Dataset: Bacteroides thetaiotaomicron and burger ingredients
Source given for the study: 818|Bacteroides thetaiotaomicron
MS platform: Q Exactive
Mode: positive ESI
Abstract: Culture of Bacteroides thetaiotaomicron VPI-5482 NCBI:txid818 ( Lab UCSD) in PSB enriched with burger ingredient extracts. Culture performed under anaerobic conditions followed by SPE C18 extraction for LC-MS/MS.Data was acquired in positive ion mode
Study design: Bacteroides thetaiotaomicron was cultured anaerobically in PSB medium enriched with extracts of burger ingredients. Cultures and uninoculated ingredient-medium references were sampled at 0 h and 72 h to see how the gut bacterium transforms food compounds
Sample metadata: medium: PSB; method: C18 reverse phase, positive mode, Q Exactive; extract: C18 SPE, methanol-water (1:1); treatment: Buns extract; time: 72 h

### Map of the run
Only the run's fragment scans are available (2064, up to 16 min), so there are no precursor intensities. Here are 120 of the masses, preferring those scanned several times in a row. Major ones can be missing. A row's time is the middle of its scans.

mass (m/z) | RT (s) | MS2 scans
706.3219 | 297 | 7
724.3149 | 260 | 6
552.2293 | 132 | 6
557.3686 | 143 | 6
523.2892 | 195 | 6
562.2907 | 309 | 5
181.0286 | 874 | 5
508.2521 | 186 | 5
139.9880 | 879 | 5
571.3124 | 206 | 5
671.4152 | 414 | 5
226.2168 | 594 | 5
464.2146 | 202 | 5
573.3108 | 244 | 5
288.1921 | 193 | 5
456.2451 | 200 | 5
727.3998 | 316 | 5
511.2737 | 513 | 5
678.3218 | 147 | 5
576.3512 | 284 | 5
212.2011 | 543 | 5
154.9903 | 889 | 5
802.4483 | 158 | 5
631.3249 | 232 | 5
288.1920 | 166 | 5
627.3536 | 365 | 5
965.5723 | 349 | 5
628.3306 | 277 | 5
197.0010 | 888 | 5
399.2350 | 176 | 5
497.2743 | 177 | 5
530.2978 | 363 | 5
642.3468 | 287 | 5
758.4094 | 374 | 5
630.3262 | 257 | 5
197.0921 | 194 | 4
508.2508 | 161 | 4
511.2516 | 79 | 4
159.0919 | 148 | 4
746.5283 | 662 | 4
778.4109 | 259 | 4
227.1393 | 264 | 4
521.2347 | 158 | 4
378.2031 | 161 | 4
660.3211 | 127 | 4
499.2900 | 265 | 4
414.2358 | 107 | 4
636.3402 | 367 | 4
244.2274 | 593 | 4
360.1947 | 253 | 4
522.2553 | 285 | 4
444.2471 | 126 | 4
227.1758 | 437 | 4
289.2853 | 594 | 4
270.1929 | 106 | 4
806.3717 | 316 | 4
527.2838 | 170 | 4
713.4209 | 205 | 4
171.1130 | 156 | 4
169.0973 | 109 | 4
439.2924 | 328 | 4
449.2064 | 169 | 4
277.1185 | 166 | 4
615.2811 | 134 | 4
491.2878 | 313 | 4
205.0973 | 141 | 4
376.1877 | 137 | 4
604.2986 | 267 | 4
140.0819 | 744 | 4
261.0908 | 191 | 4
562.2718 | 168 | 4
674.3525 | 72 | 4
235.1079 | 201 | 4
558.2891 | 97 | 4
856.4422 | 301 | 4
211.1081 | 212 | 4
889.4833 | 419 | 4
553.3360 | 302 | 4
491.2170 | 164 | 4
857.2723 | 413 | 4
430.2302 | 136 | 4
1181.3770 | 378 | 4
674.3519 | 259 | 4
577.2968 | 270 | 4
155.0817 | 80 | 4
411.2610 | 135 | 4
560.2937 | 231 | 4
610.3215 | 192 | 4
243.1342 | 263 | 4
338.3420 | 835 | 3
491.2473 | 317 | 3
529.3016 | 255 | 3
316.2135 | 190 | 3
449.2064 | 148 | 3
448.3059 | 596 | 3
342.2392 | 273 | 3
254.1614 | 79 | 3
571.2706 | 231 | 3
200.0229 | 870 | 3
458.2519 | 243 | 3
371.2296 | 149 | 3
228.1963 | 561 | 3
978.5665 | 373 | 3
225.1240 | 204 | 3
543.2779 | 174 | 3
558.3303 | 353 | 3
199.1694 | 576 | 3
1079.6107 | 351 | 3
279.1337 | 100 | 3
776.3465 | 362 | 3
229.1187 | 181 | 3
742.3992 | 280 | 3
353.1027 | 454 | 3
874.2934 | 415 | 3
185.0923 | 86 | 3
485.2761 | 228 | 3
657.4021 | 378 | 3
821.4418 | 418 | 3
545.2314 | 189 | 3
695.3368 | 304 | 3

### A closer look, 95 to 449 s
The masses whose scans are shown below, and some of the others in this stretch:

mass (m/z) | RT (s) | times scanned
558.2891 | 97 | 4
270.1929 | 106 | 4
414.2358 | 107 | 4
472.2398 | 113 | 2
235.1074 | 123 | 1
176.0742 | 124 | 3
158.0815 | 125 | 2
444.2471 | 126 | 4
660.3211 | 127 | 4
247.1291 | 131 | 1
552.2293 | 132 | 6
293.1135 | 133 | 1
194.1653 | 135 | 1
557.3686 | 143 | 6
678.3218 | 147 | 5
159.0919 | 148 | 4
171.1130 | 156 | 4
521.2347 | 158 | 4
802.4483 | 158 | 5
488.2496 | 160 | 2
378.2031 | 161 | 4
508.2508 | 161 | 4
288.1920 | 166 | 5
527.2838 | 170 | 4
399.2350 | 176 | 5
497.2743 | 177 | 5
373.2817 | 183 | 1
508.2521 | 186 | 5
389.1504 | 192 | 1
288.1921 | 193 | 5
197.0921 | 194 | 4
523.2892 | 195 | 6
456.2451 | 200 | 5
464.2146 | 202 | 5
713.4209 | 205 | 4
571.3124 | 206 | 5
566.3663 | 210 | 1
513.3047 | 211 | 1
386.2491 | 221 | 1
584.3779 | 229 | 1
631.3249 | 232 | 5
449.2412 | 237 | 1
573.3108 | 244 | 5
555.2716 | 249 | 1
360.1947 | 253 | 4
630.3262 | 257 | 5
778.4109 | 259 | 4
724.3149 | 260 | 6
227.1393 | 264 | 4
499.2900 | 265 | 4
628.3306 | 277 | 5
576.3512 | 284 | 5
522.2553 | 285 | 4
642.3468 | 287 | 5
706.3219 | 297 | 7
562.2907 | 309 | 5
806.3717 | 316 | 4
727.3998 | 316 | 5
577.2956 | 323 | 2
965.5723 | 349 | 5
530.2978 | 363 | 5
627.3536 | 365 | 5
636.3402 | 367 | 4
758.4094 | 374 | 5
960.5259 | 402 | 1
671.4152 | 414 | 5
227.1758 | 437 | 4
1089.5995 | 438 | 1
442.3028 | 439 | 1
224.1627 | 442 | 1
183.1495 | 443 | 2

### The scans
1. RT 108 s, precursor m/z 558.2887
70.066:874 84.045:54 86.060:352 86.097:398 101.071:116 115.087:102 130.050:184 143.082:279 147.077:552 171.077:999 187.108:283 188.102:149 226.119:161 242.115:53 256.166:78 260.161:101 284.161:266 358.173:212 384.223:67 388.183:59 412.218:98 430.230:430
Likely formula C23H39N7O9 ([M+H]+, ion C23H40N7O9+). (p = 0.91).
Fragment ions: m/z 70.066 C4H8N+; m/z 84.045 C4H6NO+; m/z 86.060 C4H8NO+; m/z 86.097 C5H12N+; m/z 101.071 C4H9N2O+; m/z 115.087 C5H11N2O+; m/z 130.050 C5H8NO3+; m/z 143.082 C6H11N2O2+; m/z 147.077 C5H11N2O3+; m/z 171.077 C7H11N2O3+; m/z 187.108 C8H15N2O3+; m/z 226.119 C10H16N3O3+; m/z 256.166 C12H22N3O3+; m/z 260.161 C11H22N3O4+; m/z 358.173 C14H24N5O6+; m/z 388.183 C15H26N5O7+; m/z 412.218 C18H30N5O6+; m/z 430.230 C18H32N5O7+

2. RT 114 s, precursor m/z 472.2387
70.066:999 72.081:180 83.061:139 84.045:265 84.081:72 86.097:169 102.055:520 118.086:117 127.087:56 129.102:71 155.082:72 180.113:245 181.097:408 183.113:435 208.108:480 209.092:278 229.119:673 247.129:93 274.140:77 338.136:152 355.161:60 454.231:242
Likely formula C20H33N5O8 ([M+H]+, ion C20H34N5O8+). (p = 0.98).
Structure candidates for C20H33N5O8 [M+H]+, most likely first: CC(C)C(NC(=O)C(CCC(=O)O)NC(=O)C1CCCN1C(=O)C(N)CCC(N)=O)C(=O)O (in silico): 12%; something else: 88%
Fragment ions: m/z 70.066 C4H8N+; m/z 72.081 C4H10N+; m/z 83.061 C4H7N2+; m/z 84.045 C4H6NO+; m/z 84.081 C5H10N+; m/z 86.097 C5H12N+; m/z 102.055 C4H8NO2+; m/z 118.086 C5H12NO2+; m/z 127.087 C6H11N2O+; m/z 129.102 C6H13N2O+; m/z 155.082 C7H11N2O2+; m/z 180.113 C9H14N3O+; m/z 181.097 C9H13N2O2+; m/z 183.113 C9H15N2O2+; m/z 208.108 C10H14N3O2+; m/z 209.092 C10H13N2O3+; m/z 229.119 C10H17N2O4+; m/z 247.129 C10H19N2O5+; m/z 274.140 C11H20N3O5+; m/z 338.136 C15H20N3O6+; m/z 355.161 C15H23N4O6+; m/z 454.231 C20H32N5O7+ loss of H2O

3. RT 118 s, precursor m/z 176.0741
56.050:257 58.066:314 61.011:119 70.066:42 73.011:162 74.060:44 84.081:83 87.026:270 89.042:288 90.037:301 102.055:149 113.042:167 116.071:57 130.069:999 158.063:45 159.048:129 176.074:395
Ion formula C7H14NO2S+; adduct and structure open. (p = 1.00). Class: Carboxylic acids and derivatives.
Fragment ions: m/z 56.050 C3H6N+; m/z 58.066 C3H8N+; m/z 61.011 C2H5S+; m/z 70.066 C4H8N+; m/z 73.011 C3H5S+; m/z 74.060 C3H8NO+; m/z 84.081 C5H10N+ loss of C2H4O2S; m/z 87.026 C4H7S+ loss of C3H7NO2; m/z 89.042 C4H9S+ loss of C3H5NO2; m/z 90.037 C3H8NS+ loss of C4H6O2; m/z 102.055 C4H8NO2+ loss of C3H6S; m/z 113.042 C6H9S+ loss of CH5NO2; m/z 116.071 C5H10NO2+ loss of C2H4S; m/z 130.069 C6H12NS+ loss of CH2O2; m/z 158.063 C7H12NOS+ loss of H2O; m/z 159.048 C7H11O2S+ loss of NH3; m/z 176.074 precursor

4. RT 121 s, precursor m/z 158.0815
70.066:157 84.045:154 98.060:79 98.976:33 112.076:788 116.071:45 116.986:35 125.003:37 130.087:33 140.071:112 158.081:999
Ion formula C7H12NO3+; adduct and structure open. (p = 1.00). Class: Carboxylic acids and derivatives.
Structure candidates, most likely first: 2-(ethylamino)pentanedioic acid, CCNC(CCC(=O)O)C(=O)O as [M+H-H2O]+: 10%; 1-ethyl-5-oxopyrrolidine-2-carboxylic acid, CCN1C(=O)CCC1C(=O)O as [M+H]+: 6%; something else: 84%
Fragment ions: m/z 70.066 C4H8N+ loss of C3H4O3; m/z 84.045 C4H6NO+ loss of C3H6O2; m/z 98.060 C5H8NO+ loss of C2H4O2; m/z 112.076 C6H10NO+ loss of CH2O2; m/z 116.071 C5H10NO2+ loss of C2H2O; m/z 130.087 C6H12NO2+ loss of CO; m/z 140.071 C7H10NO2+ loss of H2O; m/z 158.081 precursor

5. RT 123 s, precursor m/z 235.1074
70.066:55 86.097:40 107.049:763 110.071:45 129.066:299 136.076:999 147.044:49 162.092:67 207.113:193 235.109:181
[M+H]+ of C12H14N2O3; a weak lead is cyclo(L-Tyr-Ala), CC1NC(=O)C(Cc2ccc(O)cc2)NC1=O or something close to it. (p = 0.69).
Fragment ions: m/z 70.066 C4H8N+; m/z 107.049 C7H7O+; m/z 129.066 C5H9N2O2+; m/z 136.076 C8H10NO+ loss of C4H5NO2; m/z 147.044 C9H7O2+ loss of C3H8N2O; m/z 162.092 C10H12NO+ loss of C2H3NO2; m/z 207.113 C11H15N2O2+ loss of CO; m/z 235.109 precursor

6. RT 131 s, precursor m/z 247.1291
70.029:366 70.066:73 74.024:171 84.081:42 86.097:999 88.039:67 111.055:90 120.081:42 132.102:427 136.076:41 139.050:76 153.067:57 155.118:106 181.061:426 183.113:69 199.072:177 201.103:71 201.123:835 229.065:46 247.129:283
Likely formula C10H18N2O5 ([M+H]+, ion C10H19N2O5+). (p = 0.96).
Structure candidates for C10H18N2O5 [M+H]+, most likely first: beta-Aspartylleucine, CC(C)CC(NC(=O)CC(N)C(=O)O)C(=O)O: 43%; Asp-Ile, CCC(C)C(NC(=O)C(N)CC(=O)O)C(=O)O: 3%; something else: 54%
Fragment ions: m/z 70.029 C3H4NO+; m/z 70.066 C4H8N+; m/z 74.024 C2H4NO2+; m/z 84.081 C5H10N+; m/z 86.097 C5H12N+; m/z 88.039 C3H6NO2+; m/z 111.055 C5H7N2O+; m/z 120.081 C8H10N+; m/z 132.102 C6H14NO2+; m/z 136.076 C8H10NO+; m/z 153.067 C7H9N2O2+; m/z 155.118 C8H15N2O+ loss of C2H4O4; m/z 181.061 C8H9N2O3+; m/z 183.113 C9H15N2O2+ loss of CH2O2 + H2O; m/z 199.072 C8H11N2O4+; m/z 201.123 C9H17N2O3+ loss of CH2O2; m/z 247.129 precursor

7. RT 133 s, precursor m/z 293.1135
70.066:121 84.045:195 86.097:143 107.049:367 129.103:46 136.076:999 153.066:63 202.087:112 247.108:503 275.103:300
Likely formula C14H16N2O5 ([M+H]+, ion C14H17N2O5+). (p = 0.96).
Structure candidates for C14H16N2O5 [M+H]+, most likely first: O=C(O)CCC1NC(=O)C(Cc2ccc(O)cc2)NC1=O (in silico): 14%; something else: 86%
Fragment ions: m/z 70.066 C4H8N+; m/z 84.045 C4H6NO+; m/z 86.097 C5H12N+; m/z 107.049 C7H7O+; m/z 129.103 C6H13N2O+; m/z 136.076 C8H10NO+; m/z 153.066 C7H9N2O2+; m/z 202.087 C12H12NO2+ loss of C2H5NO3; m/z 247.108 C13H15N2O3+ loss of CH2O2; m/z 275.103 C14H15N2O4+ loss of H2O

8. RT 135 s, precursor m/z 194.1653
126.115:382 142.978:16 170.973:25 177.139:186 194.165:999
Likely formula C11H19N3 ([M+H]+, ion C11H20N3+). (p = 0.89).
Structure candidates for C11H19N3 [M+H]+, most likely first: Cc1ccc(N)c(NCCCCN)c1 (in silico): 7%; CC(C)C(N)c1nc2c([nH]1)CCCC2: 3%; something else: 90%
Fragment ions: m/z 177.139 C11H17N2+ loss of NH3; m/z 194.165 precursor

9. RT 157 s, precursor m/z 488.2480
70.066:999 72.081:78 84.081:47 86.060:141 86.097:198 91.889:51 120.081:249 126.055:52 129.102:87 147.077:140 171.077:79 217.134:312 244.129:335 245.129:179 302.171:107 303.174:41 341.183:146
Small ions: 147.077 C5H11N2O3+, 129.102 C6H13N2O+, 120.081 C8H10N+, 86.097 C5H12N+, 86.060 C4H8NO+, 72.081 C4H10N+, 70.066 C4H8N+. Possible markers: 120.081 (phenylalanine immonium), 86.097 (leucine or isoleucine immonium), 70.066 (proline immonium).

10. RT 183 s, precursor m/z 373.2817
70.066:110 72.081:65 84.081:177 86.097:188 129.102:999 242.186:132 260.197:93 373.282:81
[M+H]+ of C18H36N4O4; a weak lead is Lys-Ile-Leu, CCC(C)C(NC(=O)C(N)CCCCN)C(=O)NC(CC(C)C)C(=O)O or something close to it. (p = 0.52).
Fragment ions: m/z 70.066 C4H8N+; m/z 72.081 C4H10N+; m/z 84.081 C5H10N+; m/z 86.097 C5H12N+; m/z 129.102 C6H13N2O+; m/z 242.186 C12H24N3O2+; m/z 260.197 C12H26N3O3+; m/z 373.282 precursor

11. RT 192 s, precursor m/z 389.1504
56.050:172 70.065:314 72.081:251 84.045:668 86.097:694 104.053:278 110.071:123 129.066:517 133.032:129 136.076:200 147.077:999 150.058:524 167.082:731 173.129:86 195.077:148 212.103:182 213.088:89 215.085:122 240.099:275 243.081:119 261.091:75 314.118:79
Likely formula C15H24N4O6S ([M+H]+, ion C15H25N4O6S+). (p = 0.93).
Structure candidates for C15H24N4O6S [M+H]+, most likely first: CSCCC(NC(=O)C(CCC(N)=O)NC(=O)C1CCC(=O)N1)C(=O)O (in silico): 21%; something else: 79%
Fragment ions: m/z 56.050 C3H6N+; m/z 70.065 C4H8N+; m/z 72.081 C4H10N+; m/z 84.045 C4H6NO+; m/z 86.097 C5H12N+; m/z 104.053 C4H10NS+; m/z 110.071 C5H8N3+; m/z 129.066 C5H9N2O2+; m/z 133.032 C5H9O2S+; m/z 136.076 C8H10NO+; m/z 147.077 C5H11N2O3+; m/z 150.058 C5H12NO2S+; m/z 167.082 C8H11N2O2+; m/z 173.129 C8H17N2O2+; m/z 195.077 C9H11N2O3+; m/z 212.103 C9H14N3O3+; m/z 213.088 C9H13N2O4+; m/z 215.085 C9H15N2O2S+; m/z 240.099 C10H14N3O4+; m/z 243.081 C10H15N2O3S+; m/z 261.091 C10H17N2O4S+; m/z 314.118 C13H20N3O4S+ loss of C2H5NO2

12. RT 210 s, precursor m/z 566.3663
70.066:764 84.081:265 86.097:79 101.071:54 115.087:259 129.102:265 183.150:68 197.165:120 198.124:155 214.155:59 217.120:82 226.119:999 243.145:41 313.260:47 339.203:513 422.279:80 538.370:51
Likely formula C27H47N7O6 ([M+H]+, ion C27H48N7O6+). (p = 0.98). Class: Carboxylic acids and derivatives.
Fragment ions: m/z 70.066 C4H8N+; m/z 84.081 C5H10N+; m/z 86.097 C5H12N+; m/z 101.071 C4H9N2O+; m/z 115.087 C5H11N2O+; m/z 129.102 C6H13N2O+; m/z 183.150 C10H19N2O+; m/z 197.165 C11H21N2O+; m/z 198.124 C9H16N3O2+; m/z 214.155 C10H20N3O2+; m/z 217.120 C10H13N6+; m/z 226.119 C10H16N3O3+; m/z 243.145 C10H19N4O3+; m/z 313.260 C16H33N4O2+; m/z 339.203 C16H27N4O4+; m/z 538.370 C26H48N7O5+ loss of CO

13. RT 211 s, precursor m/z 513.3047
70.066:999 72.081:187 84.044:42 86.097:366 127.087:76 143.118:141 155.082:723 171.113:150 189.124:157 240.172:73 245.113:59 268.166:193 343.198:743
Likely formula C23H40N6O7 ([M+H]+, ion C23H41N6O7+). (p = 0.94).
Fragment ions: m/z 70.066 C4H8N+; m/z 72.081 C4H10N+; m/z 84.044 C4H6NO+; m/z 86.097 C5H12N+; m/z 127.087 C6H11N2O+; m/z 143.118 C7H15N2O+; m/z 155.082 C7H11N2O2+; m/z 171.113 C8H15N2O2+; m/z 189.124 C8H17N2O3+; m/z 240.172 C12H22N3O2+; m/z 245.113 C10H17N2O5+; m/z 268.166 C13H22N3O3+; m/z 343.198 C15H27N4O5+

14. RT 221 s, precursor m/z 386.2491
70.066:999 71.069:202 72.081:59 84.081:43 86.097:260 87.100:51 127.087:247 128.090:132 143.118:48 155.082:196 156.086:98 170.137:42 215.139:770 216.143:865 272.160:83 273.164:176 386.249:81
Likely formula C18H32N4O5 ([M+H]+, ion C18H33N4O5+). What was isolated is the M+1 isotope of that ion. (p = 0.77)

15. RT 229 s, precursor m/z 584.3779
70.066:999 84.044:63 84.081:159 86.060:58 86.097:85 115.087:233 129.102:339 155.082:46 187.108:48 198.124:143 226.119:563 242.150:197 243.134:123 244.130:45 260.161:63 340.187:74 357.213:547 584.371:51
Likely formula C27H49N7O7 ([M+H]+, ion C27H50N7O7+). (p = 0.99).
Structure candidates for C27H49N7O7 [M+H]+, most likely first: CC(C)CC(NC(=O)C(CCC(N)=O)NC(=O)C1CCCN1C(=O)C(NC(=O)C(N)CCCCN)C(C)C)C(=O)O (in silico): 9%; CCC(C)C(NC(=O)C(CCC(N)=O)NC(=O)C1CCCN1C(=O)C(NC(=O)C(N)CCCCN)C(C)C)C(=O)O (in silico): 3%; something else: 88%
Fragment ions: m/z 70.066 C4H8N+; m/z 84.044 C4H6NO+; m/z 84.081 C5H10N+; m/z 86.060 C4H8NO+; m/z 86.097 C5H12N+; m/z 115.087 C5H11N2O+; m/z 129.102 C6H13N2O+; m/z 155.082 C7H11N2O2+; m/z 187.108 C8H15N2O3+; m/z 198.124 C9H16N3O2+; m/z 226.119 C10H16N3O3+; m/z 242.150 C11H20N3O3+; m/z 243.134 C11H19N2O4+; m/z 340.187 C16H26N3O5+; m/z 357.213 C16H29N4O5+; m/z 584.371 precursor

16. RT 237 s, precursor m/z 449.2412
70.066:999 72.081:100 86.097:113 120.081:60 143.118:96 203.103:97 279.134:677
Likely formula C22H32N4O6 ([M+H]+, ion C22H33N4O6+). (p = 0.97).
Structure candidates for C22H32N4O6 [M+H]+, most likely first: CCC(C)C(NC(=O)CN)C(=O)N1CCCC1C(=O)NC(Cc1ccc(O)cc1)C(=O)O (in silico): 9%; CC(C)CC(NC(=O)CN)C(=O)N1CCCC1C(=O)NC(Cc1ccc(O)cc1)C(=O)O (in silico): 3%; something else: 88%
Fragment ions: m/z 70.066 C4H8N+; m/z 72.081 C4H10N+; m/z 86.097 C5H12N+; m/z 120.081 C8H10N+; m/z 143.118 C7H15N2O+; m/z 203.103 C8H15N2O4+; m/z 279.134 C14H19N2O4+

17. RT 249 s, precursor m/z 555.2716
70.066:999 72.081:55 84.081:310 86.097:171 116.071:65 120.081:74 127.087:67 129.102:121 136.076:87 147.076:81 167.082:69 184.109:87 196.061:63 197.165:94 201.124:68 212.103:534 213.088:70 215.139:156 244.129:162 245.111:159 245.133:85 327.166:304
Small ions: 167.082 C8H11N2O2+, 147.076 C5H11N2O3+, 136.076 C8H10NO+, 129.102 C6H13N2O+, 127.087 C6H11N2O+, 120.081 C8H10N+, 116.071 C5H10NO2+, 86.097 C5H12N+, 84.081 C5H10N+, 72.081 C4H10N+, 70.066 C4H8N+. Possible markers: 86.097 (leucine or isoleucine immonium), 84.081 (lysine or pipecolate immonium), 70.066 (proline immonium).

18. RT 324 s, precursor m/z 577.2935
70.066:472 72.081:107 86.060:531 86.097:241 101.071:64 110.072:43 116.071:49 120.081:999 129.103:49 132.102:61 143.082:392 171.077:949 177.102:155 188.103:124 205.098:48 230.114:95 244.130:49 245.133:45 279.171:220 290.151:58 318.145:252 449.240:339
Small ions: 171.077 C7H11N2O3+, 143.082 C6H11N2O2+, 132.102 C6H14NO2+, 120.081 C8H10N+, 101.071 C4H9N2O+, 86.097 C5H12N+, 86.060 C4H8NO+, 72.081 C4H10N+, 70.066 C4H8N+. Possible markers: 120.081 (phenylalanine immonium), 86.097 (leucine or isoleucine immonium), 70.066 (proline immonium).

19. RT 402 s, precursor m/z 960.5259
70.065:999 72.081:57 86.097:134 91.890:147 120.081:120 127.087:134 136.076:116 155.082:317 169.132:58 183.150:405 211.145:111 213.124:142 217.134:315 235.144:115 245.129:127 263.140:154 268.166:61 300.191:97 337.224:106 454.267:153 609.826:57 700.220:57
Likely formula C49H69N9O11 ([M+H]+, ion C49H70N9O11+). (p = 0.83). Class: Carboxylic acids and derivatives.
Fragment ions: m/z 70.065 C4H8N+; m/z 72.081 C4H10N+; m/z 86.097 C5H12N+; m/z 120.081 C8H10N+; m/z 127.087 C6H11N2O+; m/z 136.076 C8H10NO+; m/z 155.082 C7H11N2O2+; m/z 183.150 C10H19N2O+; m/z 211.145 C11H19N2O2+; m/z 213.124 C10H17N2O3+; m/z 217.134 C13H17N2O+; m/z 235.144 C13H19N2O2+; m/z 245.129 C14H17N2O2+; m/z 263.140 C14H19N2O3+; m/z 268.166 C13H22N3O3+; m/z 337.224 C17H29N4O3+

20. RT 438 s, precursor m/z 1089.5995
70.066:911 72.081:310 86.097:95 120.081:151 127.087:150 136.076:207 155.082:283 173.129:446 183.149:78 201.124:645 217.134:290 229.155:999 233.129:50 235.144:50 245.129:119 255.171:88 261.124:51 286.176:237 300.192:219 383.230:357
Ion formula C55H81N10O13+; adduct and structure open. (p = 0.96).
Fragment ions: m/z 70.066 C4H8N+; m/z 72.081 C4H10N+; m/z 86.097 C5H12N+; m/z 120.081 C8H10N+; m/z 127.087 C6H11N2O+; m/z 136.076 C8H10NO+; m/z 155.082 C7H11N2O2+; m/z 173.129 C8H17N2O2+; m/z 183.149 C10H19N2O+; m/z 201.124 C9H17N2O3+; m/z 217.134 C13H17N2O+; m/z 229.155 C11H21N2O3+; m/z 233.129 C13H17N2O2+; m/z 235.144 C13H19N2O2+; m/z 245.129 C14H17N2O2+; m/z 255.171 C13H23N2O3+; m/z 261.124 C14H17N2O3+; m/z 286.176 C13H24N3O4+; m/z 300.192 C14H26N3O4+

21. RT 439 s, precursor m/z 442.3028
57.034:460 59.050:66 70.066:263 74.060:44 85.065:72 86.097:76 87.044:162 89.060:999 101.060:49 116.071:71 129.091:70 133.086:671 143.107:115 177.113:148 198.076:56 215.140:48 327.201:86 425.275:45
Ranked ion formulas (unconfirmed): C20H44NO9+, score 0.64. Assuming C20H44NO9+: assigned ions: 425.275 C20H41O9+, 327.201 C14H31O8+, 198.076 C9H12NO4+, 177.113 C8H17O4+, 143.107 C8H15O2+, 133.086 C6H13O3+, 129.091 C7H13O2+, 101.060 C5H9O2+, 89.060 C4H9O2+, 87.044 C4H7O2+, 85.065 C5H9O+, 59.050 C3H7O+, 57.034 C3H5O+.

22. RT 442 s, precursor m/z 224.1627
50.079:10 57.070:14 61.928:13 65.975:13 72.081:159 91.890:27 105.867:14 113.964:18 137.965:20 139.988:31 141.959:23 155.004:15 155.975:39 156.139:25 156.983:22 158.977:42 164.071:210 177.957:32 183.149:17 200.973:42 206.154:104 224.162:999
Ion formula C11H23NNaO2+; adduct and structure open. Another ion of the same compound would help confirm this.

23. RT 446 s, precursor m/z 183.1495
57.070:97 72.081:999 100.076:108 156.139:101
Ion formula C10H19N2O+; adduct and structure open. (p = 1.00).
Fragment ions: m/z 57.070 C4H9+; m/z 72.081 C4H10N+; m/z 100.076 C5H10NO+ loss of C5H9N; m/z 156.139 C9H18NO+ loss of HCN

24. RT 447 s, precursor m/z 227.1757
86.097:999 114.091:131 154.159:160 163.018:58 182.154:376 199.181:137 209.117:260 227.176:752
Ion formula C12H23N2O2+; adduct and structure open. (p = 1.00). Class: Carboxylic acids and derivatives.
Fragment ions: m/z 86.097 C5H12N+; m/z 114.091 C6H12NO+; m/z 154.159 C10H20N+ loss of C2H3NO2; m/z 182.154 C11H20NO+ loss of CH3NO; m/z 199.181 C11H23N2O+ loss of CO; m/z 227.176 precursor

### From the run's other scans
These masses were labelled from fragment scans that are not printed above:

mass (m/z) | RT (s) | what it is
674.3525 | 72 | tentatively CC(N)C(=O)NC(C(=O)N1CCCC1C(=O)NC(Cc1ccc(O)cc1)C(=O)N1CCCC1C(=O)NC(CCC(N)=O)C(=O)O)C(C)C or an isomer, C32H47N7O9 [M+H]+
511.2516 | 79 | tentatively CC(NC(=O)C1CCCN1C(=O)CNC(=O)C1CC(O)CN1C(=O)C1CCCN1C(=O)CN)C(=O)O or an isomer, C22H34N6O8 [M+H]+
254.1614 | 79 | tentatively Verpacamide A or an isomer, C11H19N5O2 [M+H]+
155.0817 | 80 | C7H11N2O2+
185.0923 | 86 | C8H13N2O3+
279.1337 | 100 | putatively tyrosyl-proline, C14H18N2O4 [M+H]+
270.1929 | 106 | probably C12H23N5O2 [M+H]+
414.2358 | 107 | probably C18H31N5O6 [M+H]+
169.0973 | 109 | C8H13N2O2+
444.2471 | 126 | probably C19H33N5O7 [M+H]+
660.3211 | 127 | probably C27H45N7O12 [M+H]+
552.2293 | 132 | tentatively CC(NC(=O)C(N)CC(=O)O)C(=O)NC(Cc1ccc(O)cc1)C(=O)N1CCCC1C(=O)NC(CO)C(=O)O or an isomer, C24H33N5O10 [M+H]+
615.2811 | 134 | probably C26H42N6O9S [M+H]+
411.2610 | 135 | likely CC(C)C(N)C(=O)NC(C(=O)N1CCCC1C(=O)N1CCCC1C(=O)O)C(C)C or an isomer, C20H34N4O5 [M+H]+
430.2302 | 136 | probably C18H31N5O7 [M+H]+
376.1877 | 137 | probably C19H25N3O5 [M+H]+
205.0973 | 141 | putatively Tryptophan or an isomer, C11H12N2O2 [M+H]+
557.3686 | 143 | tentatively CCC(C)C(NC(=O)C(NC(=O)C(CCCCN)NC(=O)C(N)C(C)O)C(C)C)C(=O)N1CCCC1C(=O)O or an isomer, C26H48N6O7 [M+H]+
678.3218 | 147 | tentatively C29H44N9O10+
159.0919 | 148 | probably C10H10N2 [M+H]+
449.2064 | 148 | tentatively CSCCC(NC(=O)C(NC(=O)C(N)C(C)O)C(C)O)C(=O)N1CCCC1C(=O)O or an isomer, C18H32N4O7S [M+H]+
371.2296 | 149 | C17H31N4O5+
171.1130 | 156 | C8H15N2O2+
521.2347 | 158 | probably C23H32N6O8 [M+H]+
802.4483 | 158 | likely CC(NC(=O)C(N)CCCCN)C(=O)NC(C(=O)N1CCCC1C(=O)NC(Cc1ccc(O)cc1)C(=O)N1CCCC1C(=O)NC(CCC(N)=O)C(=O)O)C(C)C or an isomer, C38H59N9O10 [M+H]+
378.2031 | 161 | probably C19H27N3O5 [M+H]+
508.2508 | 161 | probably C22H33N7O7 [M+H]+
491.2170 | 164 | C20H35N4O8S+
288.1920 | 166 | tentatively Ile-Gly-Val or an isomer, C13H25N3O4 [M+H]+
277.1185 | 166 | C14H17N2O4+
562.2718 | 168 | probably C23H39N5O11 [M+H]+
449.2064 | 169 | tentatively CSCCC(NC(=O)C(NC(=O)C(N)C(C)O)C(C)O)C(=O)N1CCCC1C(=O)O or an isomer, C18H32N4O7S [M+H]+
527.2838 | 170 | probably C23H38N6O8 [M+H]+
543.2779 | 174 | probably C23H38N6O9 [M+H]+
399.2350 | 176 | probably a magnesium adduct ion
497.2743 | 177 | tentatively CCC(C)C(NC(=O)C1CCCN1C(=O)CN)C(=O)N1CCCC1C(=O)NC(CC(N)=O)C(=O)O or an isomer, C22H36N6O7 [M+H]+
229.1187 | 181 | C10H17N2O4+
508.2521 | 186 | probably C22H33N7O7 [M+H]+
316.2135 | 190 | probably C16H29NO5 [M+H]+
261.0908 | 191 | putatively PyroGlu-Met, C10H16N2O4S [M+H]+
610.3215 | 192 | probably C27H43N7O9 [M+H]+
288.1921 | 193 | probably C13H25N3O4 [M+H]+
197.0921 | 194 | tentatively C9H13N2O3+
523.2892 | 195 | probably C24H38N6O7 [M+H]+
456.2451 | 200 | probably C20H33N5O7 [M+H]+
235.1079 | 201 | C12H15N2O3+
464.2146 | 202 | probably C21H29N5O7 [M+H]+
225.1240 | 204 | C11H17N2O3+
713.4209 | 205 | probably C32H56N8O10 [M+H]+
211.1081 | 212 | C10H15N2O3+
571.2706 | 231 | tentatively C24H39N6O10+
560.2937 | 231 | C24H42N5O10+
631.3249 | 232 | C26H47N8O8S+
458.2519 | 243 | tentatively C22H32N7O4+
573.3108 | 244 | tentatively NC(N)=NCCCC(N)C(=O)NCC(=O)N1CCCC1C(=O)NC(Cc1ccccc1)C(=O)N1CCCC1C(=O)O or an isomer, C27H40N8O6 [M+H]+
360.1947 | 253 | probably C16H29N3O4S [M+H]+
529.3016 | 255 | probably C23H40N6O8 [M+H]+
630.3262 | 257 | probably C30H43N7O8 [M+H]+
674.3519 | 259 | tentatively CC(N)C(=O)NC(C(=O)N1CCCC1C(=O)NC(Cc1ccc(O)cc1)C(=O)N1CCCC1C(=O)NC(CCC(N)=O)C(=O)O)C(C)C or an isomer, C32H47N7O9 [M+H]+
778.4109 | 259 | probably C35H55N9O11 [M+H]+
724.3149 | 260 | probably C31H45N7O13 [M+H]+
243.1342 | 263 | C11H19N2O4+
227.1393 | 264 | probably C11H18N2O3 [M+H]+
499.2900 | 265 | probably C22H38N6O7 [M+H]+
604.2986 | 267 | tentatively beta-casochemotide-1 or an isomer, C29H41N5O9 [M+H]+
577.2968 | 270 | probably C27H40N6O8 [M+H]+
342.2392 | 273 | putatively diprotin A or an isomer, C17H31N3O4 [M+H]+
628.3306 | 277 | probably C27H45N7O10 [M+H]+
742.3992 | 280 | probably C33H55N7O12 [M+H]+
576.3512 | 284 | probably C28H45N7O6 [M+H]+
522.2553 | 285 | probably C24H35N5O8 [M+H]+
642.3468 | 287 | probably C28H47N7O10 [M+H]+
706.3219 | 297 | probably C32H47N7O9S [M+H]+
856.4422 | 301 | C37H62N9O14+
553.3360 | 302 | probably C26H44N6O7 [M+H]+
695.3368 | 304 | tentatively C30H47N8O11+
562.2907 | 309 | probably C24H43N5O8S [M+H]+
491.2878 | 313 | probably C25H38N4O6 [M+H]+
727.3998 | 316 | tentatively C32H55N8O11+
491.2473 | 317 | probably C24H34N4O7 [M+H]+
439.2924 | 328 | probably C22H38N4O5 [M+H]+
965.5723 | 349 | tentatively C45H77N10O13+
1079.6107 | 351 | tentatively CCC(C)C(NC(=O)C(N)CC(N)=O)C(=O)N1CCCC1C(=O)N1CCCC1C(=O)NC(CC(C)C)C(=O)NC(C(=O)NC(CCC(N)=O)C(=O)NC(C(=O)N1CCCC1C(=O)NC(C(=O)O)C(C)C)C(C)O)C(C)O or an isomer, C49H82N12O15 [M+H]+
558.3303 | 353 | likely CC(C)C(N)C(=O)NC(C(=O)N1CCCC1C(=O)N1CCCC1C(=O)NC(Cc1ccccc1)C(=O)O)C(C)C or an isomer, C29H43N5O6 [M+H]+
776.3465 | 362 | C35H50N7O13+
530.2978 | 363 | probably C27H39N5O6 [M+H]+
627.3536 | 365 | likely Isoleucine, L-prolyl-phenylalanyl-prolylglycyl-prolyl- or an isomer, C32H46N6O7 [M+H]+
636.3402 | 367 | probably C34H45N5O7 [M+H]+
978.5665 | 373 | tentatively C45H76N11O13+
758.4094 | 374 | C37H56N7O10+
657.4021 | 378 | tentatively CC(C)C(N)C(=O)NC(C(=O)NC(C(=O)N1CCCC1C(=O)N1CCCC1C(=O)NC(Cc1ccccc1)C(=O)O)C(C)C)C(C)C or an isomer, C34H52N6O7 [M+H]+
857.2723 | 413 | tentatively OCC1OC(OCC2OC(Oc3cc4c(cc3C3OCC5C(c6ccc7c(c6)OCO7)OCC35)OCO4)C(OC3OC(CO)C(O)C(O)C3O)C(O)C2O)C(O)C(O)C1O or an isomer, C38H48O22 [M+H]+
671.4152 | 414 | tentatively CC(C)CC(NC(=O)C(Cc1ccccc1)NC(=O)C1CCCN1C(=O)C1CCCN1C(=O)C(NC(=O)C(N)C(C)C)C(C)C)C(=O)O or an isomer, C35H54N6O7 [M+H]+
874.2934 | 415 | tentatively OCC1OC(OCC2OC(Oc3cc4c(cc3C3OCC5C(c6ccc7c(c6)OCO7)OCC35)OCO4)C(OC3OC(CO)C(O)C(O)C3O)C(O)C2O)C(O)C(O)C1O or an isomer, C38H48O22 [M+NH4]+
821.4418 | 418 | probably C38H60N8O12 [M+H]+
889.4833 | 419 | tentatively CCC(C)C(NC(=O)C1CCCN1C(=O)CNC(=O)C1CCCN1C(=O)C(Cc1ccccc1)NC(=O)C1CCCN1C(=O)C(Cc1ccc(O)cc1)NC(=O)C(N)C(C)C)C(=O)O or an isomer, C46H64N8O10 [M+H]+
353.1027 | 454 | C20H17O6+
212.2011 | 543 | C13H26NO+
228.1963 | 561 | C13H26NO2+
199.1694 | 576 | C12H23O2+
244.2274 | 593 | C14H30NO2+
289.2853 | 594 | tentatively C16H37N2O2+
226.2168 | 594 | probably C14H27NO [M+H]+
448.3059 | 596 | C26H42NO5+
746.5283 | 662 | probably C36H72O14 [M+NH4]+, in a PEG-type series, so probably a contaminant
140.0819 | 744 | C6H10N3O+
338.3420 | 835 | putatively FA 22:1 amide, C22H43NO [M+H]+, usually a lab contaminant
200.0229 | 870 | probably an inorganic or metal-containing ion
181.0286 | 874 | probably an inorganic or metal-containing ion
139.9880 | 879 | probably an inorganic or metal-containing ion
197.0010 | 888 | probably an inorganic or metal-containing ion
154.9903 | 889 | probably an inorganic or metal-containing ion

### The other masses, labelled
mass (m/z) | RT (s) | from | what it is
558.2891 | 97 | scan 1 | probably C23H39N7O9 [M+H]+
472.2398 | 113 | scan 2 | probably C20H33N5O8 [M+H]+
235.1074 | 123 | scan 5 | tentatively cyclo(L-Tyr-Ala) or an isomer, C12H14N2O3 [M+H]+
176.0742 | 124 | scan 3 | C7H14NO2S+
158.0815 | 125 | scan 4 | C7H12NO3+
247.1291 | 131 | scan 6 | probably C10H18N2O5 [M+H]+
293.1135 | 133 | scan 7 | probably C14H16N2O5 [M+H]+
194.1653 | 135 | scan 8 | probably C11H19N3 [M+H]+
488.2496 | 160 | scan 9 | unknown
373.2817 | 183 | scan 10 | tentatively Lys-Ile-Leu or an isomer, C18H36N4O4 [M+H]+
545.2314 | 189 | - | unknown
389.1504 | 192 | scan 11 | probably C15H24N4O6S [M+H]+
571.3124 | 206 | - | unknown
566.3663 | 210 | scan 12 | probably C27H47N7O6 [M+H]+
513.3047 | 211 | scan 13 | probably C23H40N6O7 [M+H]+
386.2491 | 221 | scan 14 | perhaps an isotope peak of C18H33N4O5+
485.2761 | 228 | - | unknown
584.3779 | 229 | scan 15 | probably C27H49N7O7 [M+H]+
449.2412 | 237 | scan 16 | probably C22H32N4O6 [M+H]+
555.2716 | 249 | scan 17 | unknown
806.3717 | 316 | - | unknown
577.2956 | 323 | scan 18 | unknown
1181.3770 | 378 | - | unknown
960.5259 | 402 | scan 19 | probably C49H69N9O11 [M+H]+
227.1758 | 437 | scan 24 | C12H23N2O2+
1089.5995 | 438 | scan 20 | C55H81N10O13+
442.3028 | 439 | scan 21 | unknown
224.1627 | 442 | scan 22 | probably C11H23NNaO2+
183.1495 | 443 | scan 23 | C10H19N2O+
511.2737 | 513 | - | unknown